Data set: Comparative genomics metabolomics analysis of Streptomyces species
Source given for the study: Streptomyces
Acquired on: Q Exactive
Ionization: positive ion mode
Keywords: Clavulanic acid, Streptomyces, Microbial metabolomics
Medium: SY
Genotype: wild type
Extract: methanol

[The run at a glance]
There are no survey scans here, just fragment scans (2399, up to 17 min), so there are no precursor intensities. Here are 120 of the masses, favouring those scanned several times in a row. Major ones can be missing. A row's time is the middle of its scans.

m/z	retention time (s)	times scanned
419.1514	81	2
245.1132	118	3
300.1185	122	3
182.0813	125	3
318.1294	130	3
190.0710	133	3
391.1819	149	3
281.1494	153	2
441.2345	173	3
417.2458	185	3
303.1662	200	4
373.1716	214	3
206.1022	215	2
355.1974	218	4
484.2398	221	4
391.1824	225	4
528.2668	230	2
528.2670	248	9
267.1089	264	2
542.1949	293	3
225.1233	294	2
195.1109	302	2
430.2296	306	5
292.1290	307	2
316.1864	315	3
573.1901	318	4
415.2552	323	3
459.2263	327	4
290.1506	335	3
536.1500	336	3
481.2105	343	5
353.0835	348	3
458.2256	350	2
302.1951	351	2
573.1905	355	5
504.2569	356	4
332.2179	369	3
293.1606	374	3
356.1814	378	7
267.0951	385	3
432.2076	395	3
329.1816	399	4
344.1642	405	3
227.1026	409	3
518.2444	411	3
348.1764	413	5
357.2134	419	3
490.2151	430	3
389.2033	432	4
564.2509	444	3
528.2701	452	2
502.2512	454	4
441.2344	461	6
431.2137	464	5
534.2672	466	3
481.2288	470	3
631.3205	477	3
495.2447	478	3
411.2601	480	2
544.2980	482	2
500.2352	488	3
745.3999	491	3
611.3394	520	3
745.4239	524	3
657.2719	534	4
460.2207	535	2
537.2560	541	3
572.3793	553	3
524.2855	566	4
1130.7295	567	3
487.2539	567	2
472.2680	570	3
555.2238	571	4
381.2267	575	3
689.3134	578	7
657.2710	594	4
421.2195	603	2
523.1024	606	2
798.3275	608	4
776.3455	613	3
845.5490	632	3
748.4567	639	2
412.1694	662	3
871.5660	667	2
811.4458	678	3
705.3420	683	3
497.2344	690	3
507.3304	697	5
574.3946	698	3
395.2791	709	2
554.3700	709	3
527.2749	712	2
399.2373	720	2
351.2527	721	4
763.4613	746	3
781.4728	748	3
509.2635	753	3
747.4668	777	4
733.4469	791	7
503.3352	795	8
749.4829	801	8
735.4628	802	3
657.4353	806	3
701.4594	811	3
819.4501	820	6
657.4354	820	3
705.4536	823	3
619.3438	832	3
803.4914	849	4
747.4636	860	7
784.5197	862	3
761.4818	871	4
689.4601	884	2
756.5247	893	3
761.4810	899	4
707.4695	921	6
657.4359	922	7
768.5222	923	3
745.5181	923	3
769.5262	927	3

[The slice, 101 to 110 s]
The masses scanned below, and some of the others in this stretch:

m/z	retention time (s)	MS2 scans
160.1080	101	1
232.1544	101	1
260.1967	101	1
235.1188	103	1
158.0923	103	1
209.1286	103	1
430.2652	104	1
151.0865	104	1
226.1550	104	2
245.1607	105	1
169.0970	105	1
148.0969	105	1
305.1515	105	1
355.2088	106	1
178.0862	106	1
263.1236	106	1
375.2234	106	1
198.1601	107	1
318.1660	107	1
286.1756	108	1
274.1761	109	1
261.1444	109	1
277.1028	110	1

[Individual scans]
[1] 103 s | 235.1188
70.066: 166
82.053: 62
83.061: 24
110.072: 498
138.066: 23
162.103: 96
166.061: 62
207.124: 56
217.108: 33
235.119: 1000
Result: Ion formula C11H15N4O2+; adduct and structure open.
Peaks:
235.119 C11H15N4O2+ precursor
217.108 C11H13N4O+ loss of H2O
207.124 C10H15N4O+ loss of CO
166.061 C7H8N3O2+ loss of C4H7N
162.103 C9H12N3+ loss of C2H3NO2
138.066 C6H8N3O+ loss of C5H7NO
110.072 C5H8N3+
83.061 C4H7N2+
70.066 C4H8N+

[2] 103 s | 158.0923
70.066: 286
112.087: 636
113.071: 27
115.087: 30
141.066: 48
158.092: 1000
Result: Likely formula C6H11N3O2 ([M+H]+, ion C6H12N3O2+).
Ranked candidates for C6H11N3O2 [M+H]+:
0.26 2-amino-5-(cyanoamino)pentanoic acid, N#CNCCCC(N)C(=O)O
0.23 NC1=NCCCC(C(=O)O)N1
0.04 2-amino-2-(propyliminomethylimino)acetic acid, CCCN=CN=C(N)C(=O)O
0.47 something else
Peaks:
158.092 C6H12N3O2+ precursor
141.066 C6H9N2O2+ loss of NH3
115.087 C5H11N2O+ loss of HNCO
113.071 C5H9N2O+ loss of CH3NO
112.087 C5H10N3+ loss of CH2O2
70.066 C4H8N+ loss of C2H4N2O2

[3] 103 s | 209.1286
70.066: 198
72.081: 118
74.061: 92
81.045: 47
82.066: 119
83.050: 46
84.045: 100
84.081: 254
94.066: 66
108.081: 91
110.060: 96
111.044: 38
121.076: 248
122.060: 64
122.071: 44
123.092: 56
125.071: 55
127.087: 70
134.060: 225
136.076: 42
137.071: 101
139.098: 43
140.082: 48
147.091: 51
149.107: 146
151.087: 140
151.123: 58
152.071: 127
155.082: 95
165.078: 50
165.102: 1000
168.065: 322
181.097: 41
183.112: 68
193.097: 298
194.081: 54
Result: Best ion formula, uncertain: C11H17N2O2+. This scan alone may not settle the call.
Peaks:
193.097 C10H13N2O2+ loss of CH4
181.097 C9H13N2O2+ loss of C2H4
165.102 C9H13N2O+ loss of C2H4O
155.082 C7H11N2O2+ loss of C4H6
152.071 C8H10NO2+ loss of C3H7N
151.123 C9H15N2+ loss of C2H2O2
151.087 C8H11N2O+ loss of C3H6O
149.107 C9H13N2+ loss of C2H4O2
147.091 C9H11N2+ loss of C2H6O2
137.071 C7H9N2O+ loss of C4H8O
136.076 C8H10NO+ loss of C3H7NO
134.060 C8H8NO+ loss of C3H9NO
127.087 C6H11N2O+ loss of C5H6O
125.071 C6H9N2O+ loss of C5H8O
123.092 C7H11N2+ loss of C4H6O2
122.060 C7H8NO+ loss of C4H9NO
121.076 C7H9N2+ loss of C4H8O2
110.060 C6H8NO+ loss of C5H9NO
108.081 C7H10N+
94.066 C6H8N+
84.081 C5H10N+
84.045 C4H6NO+
83.050 C5H7O+
82.066 C5H8N+
81.045 C4H5N2+
74.061 C3H8NO+
72.081 C4H10N+
70.066 C4H8N+

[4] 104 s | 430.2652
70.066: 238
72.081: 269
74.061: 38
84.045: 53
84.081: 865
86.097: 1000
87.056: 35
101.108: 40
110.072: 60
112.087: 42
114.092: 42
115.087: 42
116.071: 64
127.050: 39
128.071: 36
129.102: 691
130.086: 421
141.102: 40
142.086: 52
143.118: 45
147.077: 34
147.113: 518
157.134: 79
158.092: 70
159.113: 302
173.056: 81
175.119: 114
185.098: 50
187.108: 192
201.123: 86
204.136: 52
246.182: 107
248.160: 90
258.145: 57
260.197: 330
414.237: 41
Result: By mass alone: 173.056 C6H9N2O4+, 159.113 C7H15N2O2+, 158.092 C6H12N3O2+, 157.134 C8H17N2O+, 147.113 C6H15N2O2+, 142.086 C7H12NO2+, 130.086 C6H12NO2+, 129.102 C6H13N2O+, 116.071 C5H10NO2+, 110.072 C5H8N3+, 86.097 C5H12N+, 84.081 C5H10N+, 84.045 C4H6NO+. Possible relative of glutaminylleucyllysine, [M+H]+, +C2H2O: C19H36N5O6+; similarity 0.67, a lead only.

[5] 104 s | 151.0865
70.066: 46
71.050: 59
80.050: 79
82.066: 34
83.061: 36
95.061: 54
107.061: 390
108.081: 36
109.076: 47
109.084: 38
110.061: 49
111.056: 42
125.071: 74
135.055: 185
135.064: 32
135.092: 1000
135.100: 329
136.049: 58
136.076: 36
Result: Ion formula C8H11N2O+; adduct and structure open.

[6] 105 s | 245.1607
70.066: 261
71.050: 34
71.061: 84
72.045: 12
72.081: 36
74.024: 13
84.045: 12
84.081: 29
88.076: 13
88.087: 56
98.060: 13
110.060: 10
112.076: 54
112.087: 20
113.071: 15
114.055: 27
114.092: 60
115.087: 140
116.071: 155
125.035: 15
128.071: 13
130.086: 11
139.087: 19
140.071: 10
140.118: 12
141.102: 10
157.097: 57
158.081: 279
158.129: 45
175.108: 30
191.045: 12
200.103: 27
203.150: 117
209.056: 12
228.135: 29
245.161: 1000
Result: Likely formula C10H20N4O3 ([M+H]+, ion C10H21N4O3+).
Ranked candidates for C10H20N4O3 [M+H]+:
0.10 CC(=O)NC(CCCNC(=N)N(C)C)C(=O)O (in silico)
0.04 CN=C(NC)NCCCC(NC(C)=O)C(=O)O (in silico)
0.86 something else
Peaks:
245.161 C10H21N4O3+ precursor
228.135 C10H18N3O3+ loss of NH3
203.150 C8H19N4O2+ loss of C2H2O
200.103 C8H14N3O3+ loss of C2H7N
175.108 C7H15N2O3+ loss of C3H6N2
158.129 C7H16N3O+ loss of C3H5NO2
158.081 C7H12NO3+ loss of C3H9N3
157.097 C7H13N2O2+ loss of C3H8N2O
140.118 C7H14N3+
139.087 C7H11N2O+
128.071 C6H10NO2+
125.035 C5H5N2O2+
116.071 C5H10NO2+
115.087 C5H11N2O+
114.092 C6H12NO+
114.055 C5H8NO2+
113.071 C5H9N2O+
112.087 C5H10N3+
112.076 C6H10NO+
98.060 C5H8NO+
88.087 C3H10N3+
88.076 C4H10NO+
84.081 C5H10N+
84.045 C4H6NO+
74.024 C2H4NO2+
72.081 C4H10N+
72.045 C3H6NO+
71.061 C3H7N2+
71.050 C4H7O+
70.066 C4H8N+

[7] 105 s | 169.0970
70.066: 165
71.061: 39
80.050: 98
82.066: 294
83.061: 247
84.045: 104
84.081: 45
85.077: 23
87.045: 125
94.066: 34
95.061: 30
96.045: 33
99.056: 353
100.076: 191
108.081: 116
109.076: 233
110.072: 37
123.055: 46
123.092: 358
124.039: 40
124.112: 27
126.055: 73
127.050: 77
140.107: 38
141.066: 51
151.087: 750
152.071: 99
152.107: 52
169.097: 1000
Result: Likely formula C8H12N2O2 ([M+H]+, ion C8H13N2O2+).
Peaks:
169.097 C8H13N2O2+ precursor
152.071 C8H10NO2+ loss of NH3
151.087 C8H11N2O+ loss of H2O
141.066 C6H9N2O2+ loss of C2H4
127.050 C5H7N2O2+ loss of C3H6
126.055 C6H8NO2+ loss of C2H5N
124.039 C6H6NO2+ loss of C2H7N
123.092 C7H11N2+ loss of CH2O2
123.055 C6H7N2O+ loss of C2H6O
109.076 C6H9N2+ loss of C2H4O2
108.081 C7H10N+ loss of CH3NO2
100.076 C5H10NO+ loss of C3H3NO
99.056 C4H7N2O+ loss of C4H6O
96.045 C5H6NO+ loss of C3H7NO
95.061 C5H7N2+ loss of C3H6O2
94.066 C6H8N+ loss of C2H5NO2
87.045 C4H7O2+ loss of C4H6N2
84.081 C5H10N+ loss of C3H3NO2
84.045 C4H6NO+ loss of C4H7NO
83.061 C4H7N2+ loss of C4H6O2
82.066 C5H8N+ loss of C3H5NO2
80.050 C5H6N+ loss of C3H7NO2
71.061 C3H7N2+ loss of C5H6O2
70.066 C4H8N+ loss of C4H5NO2

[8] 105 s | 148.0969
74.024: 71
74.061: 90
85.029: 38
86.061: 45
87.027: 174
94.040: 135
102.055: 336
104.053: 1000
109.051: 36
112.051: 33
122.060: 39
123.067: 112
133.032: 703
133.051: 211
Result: Ion formula C6H14NO3+; adduct and structure open. Much of the strong signal is not assigned to this ion.

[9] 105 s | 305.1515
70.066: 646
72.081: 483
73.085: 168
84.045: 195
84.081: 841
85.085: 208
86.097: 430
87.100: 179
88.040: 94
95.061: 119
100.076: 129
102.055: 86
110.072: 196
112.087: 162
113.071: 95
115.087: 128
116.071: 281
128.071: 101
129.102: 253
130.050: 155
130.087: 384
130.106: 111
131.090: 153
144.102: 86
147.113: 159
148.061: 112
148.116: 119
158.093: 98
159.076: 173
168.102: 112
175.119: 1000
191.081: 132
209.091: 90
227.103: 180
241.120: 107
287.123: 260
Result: By mass alone: 159.076 C6H11N2O3+, 148.061 C5H10NO4+, 147.113 C6H15N2O2+, 144.102 C7H14NO2+, 130.087 C6H12NO2+, 130.050 C5H8NO3+, 129.102 C6H13N2O+, 128.071 C6H10NO2+, 116.071 C5H10NO2+, 115.087 C5H11N2O+, 113.071 C5H9N2O+, 112.087 C5H10N3+, 110.072 C5H8N3+, 102.055 C4H8NO2+, 100.076 C5H10NO+, 95.061 C5H7N2+, 88.040 C3H6NO2+, 86.097 C5H12N+, 84.081 C5H10N+, 84.045 C4H6NO+.

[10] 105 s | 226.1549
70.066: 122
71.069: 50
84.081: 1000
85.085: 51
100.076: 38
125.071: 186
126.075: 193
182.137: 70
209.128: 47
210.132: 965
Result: Likely formula C11H19N3O2 ([M+H]+, ion C11H20N3O2+). This scan alone may not settle the call.
Peaks:
209.128 C11H17N2O2+ loss of NH3
125.071 C6H9N2O+
84.081 C5H10N+
70.066 C4H8N+

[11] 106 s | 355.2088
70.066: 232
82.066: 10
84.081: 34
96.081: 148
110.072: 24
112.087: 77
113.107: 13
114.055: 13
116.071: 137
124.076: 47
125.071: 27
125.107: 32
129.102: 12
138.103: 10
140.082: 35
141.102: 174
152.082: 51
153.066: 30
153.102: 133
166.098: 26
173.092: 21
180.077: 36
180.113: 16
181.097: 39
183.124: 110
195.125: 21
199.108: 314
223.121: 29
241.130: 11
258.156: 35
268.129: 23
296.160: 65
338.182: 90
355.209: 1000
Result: Likely formula C15H26N6O4 ([M+H]+, ion C15H27N6O4+).
Peaks:
355.209 C15H27N6O4+ precursor
338.182 C15H24N5O4+ loss of NH3
296.160 C14H22N3O4+ loss of CH5N3
268.129 C12H18N3O4+ loss of C3H9N3
258.156 C10H20N5O3+ loss of C5H7NO
199.108 C9H15N2O3+
195.125 C9H15N4O+
183.124 C8H15N4O+
181.097 C9H13N2O2+
180.113 C9H14N3O+
180.077 C8H10N3O2+
173.092 C7H13N2O3+
166.098 C8H12N3O+
153.102 C8H13N2O+
153.066 C7H9N2O2+
152.082 C7H10N3O+
141.102 C7H13N2O+
140.082 C6H10N3O+
125.107 C7H13N2+
125.071 C6H9N2O+
124.076 C7H10NO+
116.071 C5H10NO2+
114.055 C5H8NO2+
112.087 C5H10N3+
110.072 C5H8N3+
96.081 C6H10N+
84.081 C5H10N+
70.066 C4H8N+

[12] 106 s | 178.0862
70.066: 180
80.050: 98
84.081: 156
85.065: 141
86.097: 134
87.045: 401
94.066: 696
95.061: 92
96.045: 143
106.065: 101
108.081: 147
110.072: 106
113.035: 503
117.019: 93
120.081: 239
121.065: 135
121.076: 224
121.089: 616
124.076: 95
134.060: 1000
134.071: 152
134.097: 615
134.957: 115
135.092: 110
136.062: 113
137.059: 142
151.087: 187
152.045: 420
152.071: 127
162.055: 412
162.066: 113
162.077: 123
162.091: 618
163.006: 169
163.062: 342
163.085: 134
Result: Likely formula C10H11NO2 ([M+H]+, ion C10H12NO2+).
Peaks:
162.055 C9H8NO2+ loss of CH4
152.071 C8H10NO2+ loss of C2H2
134.097 C9H12N+ loss of CO2
134.060 C8H8NO+ loss of C2H4O
124.076 C7H10NO+ loss of C3H2O
121.089 C8H11N+•
121.065 C8H9O+ loss of C2H3NO
120.081 C8H10N+ loss of C2H2O2
108.081 C7H10N+ loss of C3H2O2
106.065 C7H8N+ loss of C3H4O2
96.045 C5H6NO+ loss of C5H6O
94.066 C6H8N+ loss of C4H4O2
87.045 C4H7O2+ loss of C6H5N
85.065 C5H9O+ loss of C5H3NO
80.050 C5H6N+ loss of C5H6O2
70.066 C4H8N+

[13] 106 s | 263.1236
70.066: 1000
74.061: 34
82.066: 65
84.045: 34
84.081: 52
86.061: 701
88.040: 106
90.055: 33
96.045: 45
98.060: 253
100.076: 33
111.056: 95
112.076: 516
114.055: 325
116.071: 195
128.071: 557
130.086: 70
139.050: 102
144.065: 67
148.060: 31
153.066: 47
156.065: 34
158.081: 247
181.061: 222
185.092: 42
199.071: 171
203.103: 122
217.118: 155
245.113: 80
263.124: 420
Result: Ion formula C10H19N2O6+; adduct and structure open.
Peaks:
263.124 C10H19N2O6+ precursor
217.118 C9H17N2O4+ loss of CH2O2
203.103 C8H15N2O4+ loss of C2H4O2
199.071 C8H11N2O4+
185.092 C8H13N2O3+ loss of C2H6O3
181.061 C8H9N2O3+
158.081 C7H12NO3+
153.066 C7H9N2O2+
144.065 C6H10NO3+
139.050 C6H7N2O2+
130.086 C6H12NO2+
128.071 C6H10NO2+
116.071 C5H10NO2+
114.055 C5H8NO2+
112.076 C6H10NO+
111.056 C5H7N2O+
98.060 C5H8NO+
96.045 C5H6NO+
88.040 C3H6NO2+
86.061 C4H8NO+
84.081 C5H10N+
82.066 C5H8N+
70.066 C4H8N+

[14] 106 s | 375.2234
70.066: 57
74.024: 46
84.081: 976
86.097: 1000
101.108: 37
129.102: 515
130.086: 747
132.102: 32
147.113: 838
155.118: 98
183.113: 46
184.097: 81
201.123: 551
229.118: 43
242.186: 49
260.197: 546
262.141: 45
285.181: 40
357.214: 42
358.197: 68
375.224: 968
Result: Likely formula C16H30N4O6 ([M+H]+, ion C16H31N4O6+).
Ranked candidates for C16H30N4O6 [M+H]+:
0.10 aspartylleucyllysine, CC(C)CC(NC(=O)C(N)CC(=O)O)C(=O)NC(CCCCN)C(=O)O
0.09 aspartylisoleucyllysine, CCC(C)C(NC(=O)C(N)CC(=O)O)C(=O)NC(CCCCN)C(=O)O
0.81 something else
Peaks:
375.224 C16H31N4O6+ precursor
358.197 C16H28N3O6+ loss of NH3
357.214 C16H29N4O5+ loss of H2O
285.181 C14H25N2O4+ loss of C2H6N2O2
262.141 C10H20N3O5+
260.197 C12H26N3O3+
242.186 C12H24N3O2+
229.118 C10H17N2O4+
201.123 C9H17N2O3+
184.097 C9H14NO3+
183.113 C9H15N2O2+
155.118 C8H15N2O+
147.113 C6H15N2O2+
130.086 C6H12NO2+
129.102 C6H13N2O+
86.097 C5H12N+
84.081 C5H10N+
74.024 C2H4NO2+
70.066 C4H8N+

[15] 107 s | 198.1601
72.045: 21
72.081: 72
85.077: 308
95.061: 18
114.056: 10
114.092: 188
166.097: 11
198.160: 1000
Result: Ion formula C10H20N3O+; adduct and structure open.
Peaks:
198.160 C10H20N3O+ precursor
114.092 C6H12NO+ loss of C4H8N2
95.061 C5H7N2+
85.077 C4H9N2+
72.081 C4H10N+
72.045 C3H6NO+

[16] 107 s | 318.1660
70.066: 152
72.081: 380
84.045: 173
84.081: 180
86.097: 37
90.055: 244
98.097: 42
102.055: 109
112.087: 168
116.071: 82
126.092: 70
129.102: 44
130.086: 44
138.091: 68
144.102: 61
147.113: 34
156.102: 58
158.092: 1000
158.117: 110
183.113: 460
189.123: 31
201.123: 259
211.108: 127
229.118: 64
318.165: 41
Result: Likely formula C13H23N3O6 ([M+H]+, ion C13H24N3O6+).
Peaks:
318.165 C13H24N3O6+ precursor
229.118 C10H17N2O4+ loss of C3H7NO2
211.108 C10H15N2O3+
201.123 C9H17N2O3+
183.113 C9H15N2O2+
158.117 C8H16NO2+
158.092 C6H12N3O2+
156.102 C8H14NO2+
144.102 C7H14NO2+
138.091 C8H12NO+
130.086 C6H12NO2+
129.102 C6H13N2O+
126.092 C7H12NO+
116.071 C5H10NO2+
112.087 C5H10N3+
102.055 C4H8NO2+
98.097 C6H12N+
90.055 C3H8NO2+
84.081 C5H10N+
84.045 C4H6NO+
72.081 C4H10N+
70.066 C4H8N+

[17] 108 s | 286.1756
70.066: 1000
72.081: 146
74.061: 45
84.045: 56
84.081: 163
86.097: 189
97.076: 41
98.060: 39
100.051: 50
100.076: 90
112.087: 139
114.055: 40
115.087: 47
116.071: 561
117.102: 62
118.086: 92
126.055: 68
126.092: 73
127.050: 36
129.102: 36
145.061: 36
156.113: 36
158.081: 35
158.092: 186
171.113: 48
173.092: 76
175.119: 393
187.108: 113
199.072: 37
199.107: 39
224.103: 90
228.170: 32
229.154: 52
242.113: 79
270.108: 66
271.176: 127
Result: Likely formula C13H23N3O4 ([M+H]+, ion C13H24N3O4+).
Peaks:
242.113 C10H16N3O4+ loss of C3H8
229.154 C11H21N2O3+ loss of C2H3NO
224.103 C10H14N3O3+
187.108 C8H15N2O3+ loss of C5H9NO
173.092 C7H13N2O3+
171.113 C8H15N2O2+
158.092 C6H12N3O2+
126.092 C7H12NO+
126.055 C6H8NO2+
118.086 C5H12NO2+
117.102 C5H13N2O+
116.071 C5H10NO2+
115.087 C5H11N2O+
114.055 C5H8NO2+
112.087 C5H10N3+
100.076 C5H10NO+
100.051 C3H6N3O+
97.076 C5H9N2+
86.097 C5H12N+
84.081 C5H10N+
84.045 C4H6NO+
74.061 C3H8NO+
72.081 C4H10N+
70.066 C4H8N+

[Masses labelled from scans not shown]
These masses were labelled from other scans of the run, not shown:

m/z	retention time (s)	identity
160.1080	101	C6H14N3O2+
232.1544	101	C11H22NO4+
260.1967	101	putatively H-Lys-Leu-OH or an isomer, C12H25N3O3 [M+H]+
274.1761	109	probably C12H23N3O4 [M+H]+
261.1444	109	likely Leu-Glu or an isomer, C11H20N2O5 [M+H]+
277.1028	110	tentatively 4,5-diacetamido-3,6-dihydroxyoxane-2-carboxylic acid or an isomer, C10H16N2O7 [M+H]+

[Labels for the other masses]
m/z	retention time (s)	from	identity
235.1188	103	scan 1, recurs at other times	C11H15N4O2+ (perhaps background, or a peak's tail)
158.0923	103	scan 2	probably C6H11N3O2 [M+H]+
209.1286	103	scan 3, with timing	probably [M+H-NH3]+ of the molecule that gives 226.1550 (C11H19N3O2)
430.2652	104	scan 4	unassigned
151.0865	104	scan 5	probably C8H11N2O+
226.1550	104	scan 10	probably C11H19N3O2 [M+H]+
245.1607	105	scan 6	probably C10H20N4O3 [M+H]+
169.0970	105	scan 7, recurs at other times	probably C8H12N2O2 [M+H]+ (perhaps background, or a peak's tail)
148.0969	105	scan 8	probably C6H14NO3+ (the spectrum may be mixed)
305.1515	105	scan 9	unassigned
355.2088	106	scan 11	probably C15H26N6O4 [M+H]+
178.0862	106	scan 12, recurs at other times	probably C10H11NO2 [M+H]+ (perhaps background, or a peak's tail)
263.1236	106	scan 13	C10H19N2O6+
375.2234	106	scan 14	probably C16H30N4O6 [M+H]+
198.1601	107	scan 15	C10H20N3O+
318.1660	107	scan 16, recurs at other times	probably C13H23N3O6 [M+H]+ (perhaps background, or a peak's tail)
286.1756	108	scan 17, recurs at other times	probably C13H23N3O4 [M+H]+ (perhaps background, or a peak's tail)

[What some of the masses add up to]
- At 104 s, 2 masses probably come from one molecule, C11H19N3O2: 226.1550 [M+H]+ and 209.1286 [M+H-NH3]+.